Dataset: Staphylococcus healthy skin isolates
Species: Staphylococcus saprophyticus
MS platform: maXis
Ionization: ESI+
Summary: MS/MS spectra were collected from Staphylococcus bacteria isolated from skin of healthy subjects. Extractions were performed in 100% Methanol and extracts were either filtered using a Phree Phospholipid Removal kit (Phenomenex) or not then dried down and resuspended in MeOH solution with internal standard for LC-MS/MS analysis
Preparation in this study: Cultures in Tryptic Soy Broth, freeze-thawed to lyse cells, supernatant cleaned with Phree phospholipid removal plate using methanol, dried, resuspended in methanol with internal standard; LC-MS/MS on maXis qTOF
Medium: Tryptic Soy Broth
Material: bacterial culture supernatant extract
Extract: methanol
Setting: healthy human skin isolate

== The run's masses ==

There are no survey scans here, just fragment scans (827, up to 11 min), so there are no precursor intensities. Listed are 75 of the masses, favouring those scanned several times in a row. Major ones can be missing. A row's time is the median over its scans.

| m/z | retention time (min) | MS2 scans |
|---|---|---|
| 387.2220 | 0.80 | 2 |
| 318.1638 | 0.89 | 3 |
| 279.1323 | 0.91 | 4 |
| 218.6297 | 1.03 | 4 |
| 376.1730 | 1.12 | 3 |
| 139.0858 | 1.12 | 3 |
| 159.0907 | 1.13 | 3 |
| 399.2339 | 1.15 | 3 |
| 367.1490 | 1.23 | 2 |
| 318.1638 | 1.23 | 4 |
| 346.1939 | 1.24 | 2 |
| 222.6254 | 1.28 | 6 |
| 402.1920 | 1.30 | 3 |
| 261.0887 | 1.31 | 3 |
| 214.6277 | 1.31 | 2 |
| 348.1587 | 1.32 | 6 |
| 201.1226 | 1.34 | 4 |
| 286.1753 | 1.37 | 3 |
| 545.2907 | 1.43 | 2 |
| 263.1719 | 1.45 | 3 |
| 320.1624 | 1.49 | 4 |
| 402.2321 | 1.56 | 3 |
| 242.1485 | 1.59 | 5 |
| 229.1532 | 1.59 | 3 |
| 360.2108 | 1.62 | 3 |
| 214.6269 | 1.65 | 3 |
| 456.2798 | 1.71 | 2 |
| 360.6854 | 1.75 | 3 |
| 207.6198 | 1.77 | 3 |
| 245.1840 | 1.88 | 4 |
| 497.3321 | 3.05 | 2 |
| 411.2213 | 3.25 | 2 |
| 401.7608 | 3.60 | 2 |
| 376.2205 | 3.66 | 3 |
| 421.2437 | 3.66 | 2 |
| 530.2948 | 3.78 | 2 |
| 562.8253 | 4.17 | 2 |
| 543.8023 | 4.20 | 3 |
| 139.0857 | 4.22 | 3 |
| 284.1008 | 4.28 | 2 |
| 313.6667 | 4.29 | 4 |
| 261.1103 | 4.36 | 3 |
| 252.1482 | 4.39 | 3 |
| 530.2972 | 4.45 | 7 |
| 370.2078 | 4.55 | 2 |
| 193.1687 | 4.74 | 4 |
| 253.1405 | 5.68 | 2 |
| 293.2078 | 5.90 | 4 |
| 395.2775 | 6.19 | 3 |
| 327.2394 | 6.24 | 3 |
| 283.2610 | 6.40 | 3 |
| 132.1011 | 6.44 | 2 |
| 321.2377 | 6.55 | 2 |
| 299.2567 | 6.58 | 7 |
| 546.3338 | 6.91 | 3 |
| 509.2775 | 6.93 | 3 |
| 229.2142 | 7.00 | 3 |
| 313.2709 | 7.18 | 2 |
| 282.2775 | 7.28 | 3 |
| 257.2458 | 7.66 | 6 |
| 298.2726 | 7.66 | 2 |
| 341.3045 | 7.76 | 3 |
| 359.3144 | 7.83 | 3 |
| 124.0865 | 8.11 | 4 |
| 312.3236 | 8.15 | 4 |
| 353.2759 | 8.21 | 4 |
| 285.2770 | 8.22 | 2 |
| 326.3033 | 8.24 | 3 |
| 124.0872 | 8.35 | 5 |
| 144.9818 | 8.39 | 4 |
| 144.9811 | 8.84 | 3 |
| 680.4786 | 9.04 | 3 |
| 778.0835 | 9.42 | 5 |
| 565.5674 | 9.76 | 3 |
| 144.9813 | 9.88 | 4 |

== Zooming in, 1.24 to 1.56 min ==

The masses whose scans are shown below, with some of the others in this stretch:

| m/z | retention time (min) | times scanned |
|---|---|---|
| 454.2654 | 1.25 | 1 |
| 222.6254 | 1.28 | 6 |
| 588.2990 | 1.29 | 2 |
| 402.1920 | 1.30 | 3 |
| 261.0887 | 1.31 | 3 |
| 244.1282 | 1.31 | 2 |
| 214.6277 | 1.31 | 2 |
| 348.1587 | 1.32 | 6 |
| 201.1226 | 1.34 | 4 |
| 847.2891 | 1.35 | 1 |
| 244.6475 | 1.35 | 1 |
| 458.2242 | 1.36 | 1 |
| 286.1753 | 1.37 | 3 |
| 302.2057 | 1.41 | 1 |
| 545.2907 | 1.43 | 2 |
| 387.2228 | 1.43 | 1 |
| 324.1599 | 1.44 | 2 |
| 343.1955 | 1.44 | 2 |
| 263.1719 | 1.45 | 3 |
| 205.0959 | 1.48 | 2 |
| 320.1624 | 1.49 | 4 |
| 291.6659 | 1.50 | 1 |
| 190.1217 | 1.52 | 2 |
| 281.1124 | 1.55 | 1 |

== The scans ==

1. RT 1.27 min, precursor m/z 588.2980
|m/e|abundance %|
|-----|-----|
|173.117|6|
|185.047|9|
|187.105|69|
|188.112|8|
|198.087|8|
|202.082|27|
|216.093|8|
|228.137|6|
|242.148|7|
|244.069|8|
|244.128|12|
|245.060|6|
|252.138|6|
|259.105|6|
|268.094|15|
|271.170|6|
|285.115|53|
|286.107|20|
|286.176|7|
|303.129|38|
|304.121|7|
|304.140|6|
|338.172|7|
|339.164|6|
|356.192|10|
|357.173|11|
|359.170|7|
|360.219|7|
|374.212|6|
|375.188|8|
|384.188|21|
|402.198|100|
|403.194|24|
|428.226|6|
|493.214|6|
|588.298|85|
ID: Best ion formula, uncertain: C24H42N7O10+.
Peaks:
- 588.298: precursor
- 228.137: C15H18NO+
- 198.087: C8H12N3O3+
- 188.112: C6H14N5O2+
- 173.117: C9H17O3+

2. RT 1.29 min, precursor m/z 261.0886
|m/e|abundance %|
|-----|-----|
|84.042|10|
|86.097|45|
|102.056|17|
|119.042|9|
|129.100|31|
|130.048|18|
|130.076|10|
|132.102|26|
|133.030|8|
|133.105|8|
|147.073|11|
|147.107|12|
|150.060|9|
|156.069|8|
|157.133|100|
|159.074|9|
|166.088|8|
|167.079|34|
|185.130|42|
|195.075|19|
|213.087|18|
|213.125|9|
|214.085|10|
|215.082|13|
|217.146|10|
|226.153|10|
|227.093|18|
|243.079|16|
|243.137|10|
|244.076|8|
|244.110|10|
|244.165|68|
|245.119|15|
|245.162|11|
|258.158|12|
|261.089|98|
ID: C10H17N2O4S+; most likely C10H16N2O4S as [M+H]+. No structure assigned.
Peaks:
- 261.089: precursor
- 243.079: C10H15N2O3S+ loss of H2O
- 213.125: C10H17N2O3+ loss of OS
- 213.087: C9H13N2O4+ loss of CH4S
- 195.075: C9H11N2O3+
- 185.130: C9H17N2O2+ loss of CO2S
- 157.133: C8H17N2O+
- 133.030: C5H9O2S+
- 132.102: C6H14NO2+
- 130.048: C5H8NO3+
- 102.056: C4H8NO2+
- 86.097: C5H12N+

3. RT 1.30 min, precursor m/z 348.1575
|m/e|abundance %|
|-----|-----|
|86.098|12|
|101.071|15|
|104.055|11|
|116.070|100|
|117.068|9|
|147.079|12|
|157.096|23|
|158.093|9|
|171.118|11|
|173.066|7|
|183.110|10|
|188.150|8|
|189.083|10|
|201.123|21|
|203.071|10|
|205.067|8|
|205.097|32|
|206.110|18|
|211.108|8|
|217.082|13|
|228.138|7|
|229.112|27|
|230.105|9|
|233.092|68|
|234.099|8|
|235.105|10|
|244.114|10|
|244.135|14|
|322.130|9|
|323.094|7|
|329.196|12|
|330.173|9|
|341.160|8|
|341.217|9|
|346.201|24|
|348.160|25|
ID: C14H26N3O5S+; most likely C14H25N3O5S as [M+H]+. No structure assigned. Class: Carboxylic acids and derivatives. A better scan would help confirm this.
Peaks:
- 348.160: precursor
- 244.135: C12H22NO2S+
- 235.105: C12H15N2O3+
- 233.092: C12H13N2O3+
- 217.082: C8H13N2O5+
- 211.108: C10H15N2O3+
- 205.097: C11H13N2O2+
- 205.067: C12H13OS+
- 201.123: C9H17N2O3+
- 157.096: C7H13N2O2+
- 147.079: C10H11O+
- 117.068: C4H9N2O2+
- 116.070: C5H10NO2+
- 101.071: C4H9N2O+
- 86.098: C5H12N+
Candidates for C14H25N3O5S [M+H]+, with the chance of each:
- Thr-Met-Pro, CSCCC(NC(=O)C(N)C(C)O)C(=O)N1CCCC1C(=O)O 39%
- not listed 61%

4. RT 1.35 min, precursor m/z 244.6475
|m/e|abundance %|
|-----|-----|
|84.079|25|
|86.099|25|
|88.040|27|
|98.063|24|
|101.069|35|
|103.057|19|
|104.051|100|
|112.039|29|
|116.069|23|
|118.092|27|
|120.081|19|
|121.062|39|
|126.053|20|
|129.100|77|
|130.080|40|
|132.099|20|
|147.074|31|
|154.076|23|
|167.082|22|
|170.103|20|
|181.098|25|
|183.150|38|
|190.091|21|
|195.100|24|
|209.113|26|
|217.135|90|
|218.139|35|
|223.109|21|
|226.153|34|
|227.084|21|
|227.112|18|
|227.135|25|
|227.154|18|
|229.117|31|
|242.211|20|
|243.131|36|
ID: No annotation.

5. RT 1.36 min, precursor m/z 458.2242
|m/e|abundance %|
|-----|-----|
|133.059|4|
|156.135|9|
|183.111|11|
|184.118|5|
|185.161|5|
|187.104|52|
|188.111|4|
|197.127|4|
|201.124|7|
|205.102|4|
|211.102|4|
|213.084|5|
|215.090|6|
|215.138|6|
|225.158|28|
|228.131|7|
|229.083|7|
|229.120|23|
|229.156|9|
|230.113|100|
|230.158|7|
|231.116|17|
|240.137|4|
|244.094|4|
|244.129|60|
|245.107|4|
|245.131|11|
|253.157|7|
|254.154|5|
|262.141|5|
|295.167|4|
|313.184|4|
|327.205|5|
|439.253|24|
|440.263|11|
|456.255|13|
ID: C19H32N5O8+; most likely C19H31N5O8 as [M+H]+. No structure assigned.
Peaks:
- 295.167: C15H23N2O4+
- 254.154: C17H20NO+
- 244.129: C10H18N3O4+
- 230.158: C9H20N5O2+
- 230.113: C9H16N3O4+
- 228.131: C5H18N5O5+
- 215.138: C10H19N2O3+
- 215.090: C10H15O5+
- 211.102: C5H15N4O5+
- 201.124: C9H17N2O3+
- 197.127: C10H17N2O2+
- 184.118: C7H14N5O+
Candidates for C19H31N5O8 [M+H]+, with the chance of each:
- CC(C)C(NC(=O)C(N)CCC(=O)O)C(=O)N1CCCC1C(=O)NC(CC(N)=O)C(=O)O (in silico) 16%
- not listed 84%

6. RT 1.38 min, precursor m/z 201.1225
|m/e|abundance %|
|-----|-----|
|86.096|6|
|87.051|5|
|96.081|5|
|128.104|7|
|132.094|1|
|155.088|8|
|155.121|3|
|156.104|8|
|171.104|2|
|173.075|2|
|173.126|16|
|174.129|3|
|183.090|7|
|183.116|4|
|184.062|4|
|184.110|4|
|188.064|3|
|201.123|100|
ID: Composition C9H17N2O3+; not identified further. A better scan would help confirm this.

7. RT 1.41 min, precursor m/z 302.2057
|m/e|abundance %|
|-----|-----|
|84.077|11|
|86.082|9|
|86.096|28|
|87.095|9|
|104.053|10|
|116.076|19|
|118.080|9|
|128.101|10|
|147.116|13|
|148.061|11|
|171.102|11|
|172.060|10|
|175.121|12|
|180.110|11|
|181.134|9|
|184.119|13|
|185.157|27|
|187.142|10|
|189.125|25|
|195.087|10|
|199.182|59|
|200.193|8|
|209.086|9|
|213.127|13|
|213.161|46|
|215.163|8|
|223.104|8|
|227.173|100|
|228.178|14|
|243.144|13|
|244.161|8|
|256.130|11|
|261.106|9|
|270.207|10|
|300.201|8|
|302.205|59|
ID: Mass differences fit C2H5NO2 to 227.173. By mass alone: 86.096 C5H12N+. Candidate ion formulas, none certain: C14H28N3O4+ 0.18.

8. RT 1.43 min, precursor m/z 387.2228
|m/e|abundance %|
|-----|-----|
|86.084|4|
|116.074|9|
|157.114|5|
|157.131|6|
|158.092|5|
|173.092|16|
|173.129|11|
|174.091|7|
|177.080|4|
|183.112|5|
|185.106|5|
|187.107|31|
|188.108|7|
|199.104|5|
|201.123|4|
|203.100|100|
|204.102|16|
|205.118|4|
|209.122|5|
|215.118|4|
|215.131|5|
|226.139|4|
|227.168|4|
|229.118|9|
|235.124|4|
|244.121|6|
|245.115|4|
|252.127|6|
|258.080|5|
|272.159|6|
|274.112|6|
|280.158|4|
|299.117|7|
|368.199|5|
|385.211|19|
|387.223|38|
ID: C17H31N4O6+; most likely C17H30N4O6 as [M+H]+. No structure assigned. A better scan would help confirm this.
Peaks:
- 387.223: precursor
- 272.159: C12H22N3O4+
- 229.118: C10H17N2O4+
- 203.100: C8H15N2O4+
- 199.104: C4H15N4O5+
- 187.107: C8H15N2O3+
- 185.106: C12H13N2+
- 183.112: C9H15N2O2+
- 174.091: C11H12NO+
- 173.129: C8H17N2O2+
- 173.092: C7H13N2O3+
- 158.092: C6H12N3O2+

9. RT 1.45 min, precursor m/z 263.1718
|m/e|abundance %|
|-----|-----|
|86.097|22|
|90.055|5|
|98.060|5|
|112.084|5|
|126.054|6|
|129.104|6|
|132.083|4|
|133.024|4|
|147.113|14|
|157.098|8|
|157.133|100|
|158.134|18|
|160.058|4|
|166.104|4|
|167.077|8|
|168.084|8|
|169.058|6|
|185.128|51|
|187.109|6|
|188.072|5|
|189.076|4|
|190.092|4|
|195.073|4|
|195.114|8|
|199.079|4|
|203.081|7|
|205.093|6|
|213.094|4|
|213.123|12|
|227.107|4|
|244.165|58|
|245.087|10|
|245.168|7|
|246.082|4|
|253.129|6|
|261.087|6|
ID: Mass differences fit C6H6 to 185.128. By mass alone: 129.104 C6H13N2O+, 86.097 C5H12N+.

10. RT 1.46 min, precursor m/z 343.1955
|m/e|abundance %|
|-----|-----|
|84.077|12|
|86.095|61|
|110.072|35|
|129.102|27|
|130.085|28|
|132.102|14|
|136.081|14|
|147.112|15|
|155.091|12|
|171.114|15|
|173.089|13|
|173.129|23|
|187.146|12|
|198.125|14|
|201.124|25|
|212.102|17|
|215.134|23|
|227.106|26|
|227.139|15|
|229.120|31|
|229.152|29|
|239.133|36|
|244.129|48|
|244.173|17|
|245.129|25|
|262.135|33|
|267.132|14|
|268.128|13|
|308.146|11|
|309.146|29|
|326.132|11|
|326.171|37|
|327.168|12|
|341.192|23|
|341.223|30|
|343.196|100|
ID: Best ion formula, uncertain: C15H27N4O5+. A better scan would help confirm this.
Peaks:
- 343.196: precursor
- 327.168: C14H23N4O5+ loss of CH4
- 326.171: C15H24N3O5+ loss of NH3
- 268.128: C12H18N3O4+ loss of C3H9NO
- 267.132: C13H19N2O4+ loss of C2H8N2O
- 245.129: C14H17N2O2+
- 244.129: C10H18N3O4+ loss of C5H9NO
- 239.133: C7H19N4O5+
- 229.152: C11H21N2O3+
- 229.120: C10H17N2O4+
- 227.139: C11H19N2O3+
- 212.102: C9H14N3O3+
- 201.124: C9H17N2O3+
- 173.129: C8H17N2O2+
- 171.114: C8H15N2O2+
- 155.091: C6H11N4O+
- 147.112: C6H15N2O2+
- 132.102: C6H14NO2+
- 129.102: C6H13N2O+
- 110.072: C5H8N3+
- 86.095: C5H12N+

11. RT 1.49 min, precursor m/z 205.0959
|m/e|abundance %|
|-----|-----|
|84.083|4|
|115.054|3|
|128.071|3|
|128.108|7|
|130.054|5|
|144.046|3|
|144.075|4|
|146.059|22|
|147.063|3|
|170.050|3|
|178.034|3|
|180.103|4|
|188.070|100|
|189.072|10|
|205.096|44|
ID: Likely Tryptophan, NC(Cc1c[nH]c2ccccc12)C(=O)O (C11H12N2O2, [M+H]+). Class: Indoles and derivatives. A better scan would help confirm this.
Peaks:
- 205.096: precursor
- 188.070: C11H10NO2+ loss of NH3
- 146.059: C9H8NO+ loss of C2H5NO
Candidates for C11H12N2O2 [M+H]+, with the chance of each:
- Tryptophan, NC(Cc1c[nH]c2ccccc12)C(=O)O 79%
- not listed 21%

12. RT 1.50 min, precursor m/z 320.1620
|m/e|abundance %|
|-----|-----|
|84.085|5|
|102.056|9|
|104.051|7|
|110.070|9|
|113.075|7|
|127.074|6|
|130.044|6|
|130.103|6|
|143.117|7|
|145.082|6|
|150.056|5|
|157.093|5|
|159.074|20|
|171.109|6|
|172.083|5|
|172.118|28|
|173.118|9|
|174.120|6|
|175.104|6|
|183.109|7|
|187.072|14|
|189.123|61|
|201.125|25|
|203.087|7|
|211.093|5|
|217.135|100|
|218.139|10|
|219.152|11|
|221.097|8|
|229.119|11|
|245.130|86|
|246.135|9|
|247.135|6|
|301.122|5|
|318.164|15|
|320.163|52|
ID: C13H26N3O4S+; most likely C13H25N3O4S as [M+H]+. No structure assigned.
Peaks:
- 320.163: precursor
- 245.130: C11H21N2O2S+ loss of C2H5NO2
- 229.119: C10H17N2O4+ loss of C3H9NS
- 219.152: C10H23N2OS+
- 203.087: C8H15N2O2S+
- 189.123: C8H17N2O3+
- 187.072: C7H11N2O4+
- 159.074: C6H11N2O3+
- 150.056: C8H8NO2+
- 143.117: C7H15N2O+
- 127.074: C7H11O2+
- 110.070: C5H8N3+
- 102.056: C4H8NO2+
Candidates for C13H25N3O4S [M+H]+, with the chance of each:
- Met-Leu-Gly, CSCCC(N)C(=O)NC(CC(C)C)C(=O)NCC(=O)O 12%
- Met-Ile-Gly, CCC(C)C(NC(=O)C(N)CCSC)C(=O)NCC(=O)O 11%
- not listed 77%

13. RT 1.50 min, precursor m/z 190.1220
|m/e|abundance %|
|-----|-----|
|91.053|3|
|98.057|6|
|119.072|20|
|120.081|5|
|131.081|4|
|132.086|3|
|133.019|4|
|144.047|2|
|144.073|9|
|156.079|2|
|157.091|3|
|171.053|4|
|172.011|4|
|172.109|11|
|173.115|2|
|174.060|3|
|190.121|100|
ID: Best ion formula, uncertain: C12H16NO+.

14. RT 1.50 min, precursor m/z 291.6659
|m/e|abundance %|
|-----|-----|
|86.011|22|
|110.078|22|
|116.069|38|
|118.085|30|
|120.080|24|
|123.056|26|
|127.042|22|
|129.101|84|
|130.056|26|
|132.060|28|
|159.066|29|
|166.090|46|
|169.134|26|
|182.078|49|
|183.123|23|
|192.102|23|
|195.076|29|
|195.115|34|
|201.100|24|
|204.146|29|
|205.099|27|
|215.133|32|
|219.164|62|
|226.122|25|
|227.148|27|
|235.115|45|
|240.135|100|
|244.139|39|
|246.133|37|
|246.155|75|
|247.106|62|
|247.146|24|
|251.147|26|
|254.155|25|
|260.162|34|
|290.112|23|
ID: Not annotated.

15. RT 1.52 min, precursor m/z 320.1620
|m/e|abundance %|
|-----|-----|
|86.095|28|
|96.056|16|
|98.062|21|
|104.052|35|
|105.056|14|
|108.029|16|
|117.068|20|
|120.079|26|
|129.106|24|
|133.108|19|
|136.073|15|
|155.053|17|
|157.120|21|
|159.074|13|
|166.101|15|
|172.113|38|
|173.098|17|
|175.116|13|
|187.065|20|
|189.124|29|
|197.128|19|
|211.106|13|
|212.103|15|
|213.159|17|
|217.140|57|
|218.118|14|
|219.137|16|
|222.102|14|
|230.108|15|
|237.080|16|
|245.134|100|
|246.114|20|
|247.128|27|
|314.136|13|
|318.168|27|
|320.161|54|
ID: C13H26N3O4S+; most likely C13H25N3O4S as [M+H]+. No structure assigned. Class: Carboxylic acids and derivatives. A better scan would help confirm this.
Peaks:
- 320.161: precursor
- 246.114: C11H20NO3S+ loss of C2H6N2O
- 213.159: C11H21N2O2+
- 212.103: C9H14N3O3+
- 211.106: C10H15N2O3+
- 197.128: C10H17N2O2+
- 189.124: C8H17N2O3+
- 175.116: C9H19OS+
- 166.101: C5H16N3OS+
- 155.053: C8H11OS+
- 136.073: C3H10N3O3+
- 108.029: C2H6NO4+
- 104.052: C4H10NS+
- 96.056: C4H6N3+
- 86.095: C5H12N+
Candidates for C13H25N3O4S [M+H]+, with the chance of each:
- Met-Leu-Gly, CSCCC(N)C(=O)NC(CC(C)C)C(=O)NCC(=O)O 10%
- Met-Ile-Gly, CCC(C)C(NC(=O)C(N)CCSC)C(=O)NCC(=O)O 10%
- not listed 80%

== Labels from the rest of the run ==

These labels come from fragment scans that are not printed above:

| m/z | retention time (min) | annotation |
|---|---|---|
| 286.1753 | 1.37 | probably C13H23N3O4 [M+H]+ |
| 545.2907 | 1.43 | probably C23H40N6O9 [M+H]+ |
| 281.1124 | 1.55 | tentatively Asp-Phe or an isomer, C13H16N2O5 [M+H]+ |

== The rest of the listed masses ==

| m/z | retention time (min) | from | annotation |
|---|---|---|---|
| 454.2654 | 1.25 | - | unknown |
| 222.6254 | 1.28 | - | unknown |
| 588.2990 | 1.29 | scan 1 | tentatively C24H42N7O10+ |
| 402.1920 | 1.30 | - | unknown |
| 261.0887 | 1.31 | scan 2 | probably C10H16N2O4S [M+H]+ |
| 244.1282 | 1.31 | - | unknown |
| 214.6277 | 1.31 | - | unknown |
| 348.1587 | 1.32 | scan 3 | probably C14H25N3O5S [M+H]+ |
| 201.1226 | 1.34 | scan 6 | probably C9H17N2O3+ |
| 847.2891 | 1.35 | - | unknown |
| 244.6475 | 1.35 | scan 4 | unknown |
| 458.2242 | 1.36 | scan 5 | probably C19H31N5O8 [M+H]+ |
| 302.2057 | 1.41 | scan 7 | unknown |
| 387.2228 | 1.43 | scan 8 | probably C17H30N4O6 [M+H]+ |
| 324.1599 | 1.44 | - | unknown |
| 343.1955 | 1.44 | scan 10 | tentatively C15H27N4O5+ |
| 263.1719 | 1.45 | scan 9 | unknown |
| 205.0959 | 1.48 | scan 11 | likely Tryptophan, C11H12N2O2 [M+H]+ |
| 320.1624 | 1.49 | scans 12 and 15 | probably C13H25N3O4S [M+H]+ |
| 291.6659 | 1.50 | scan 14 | unknown |
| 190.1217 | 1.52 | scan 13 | tentatively C12H16NO+ |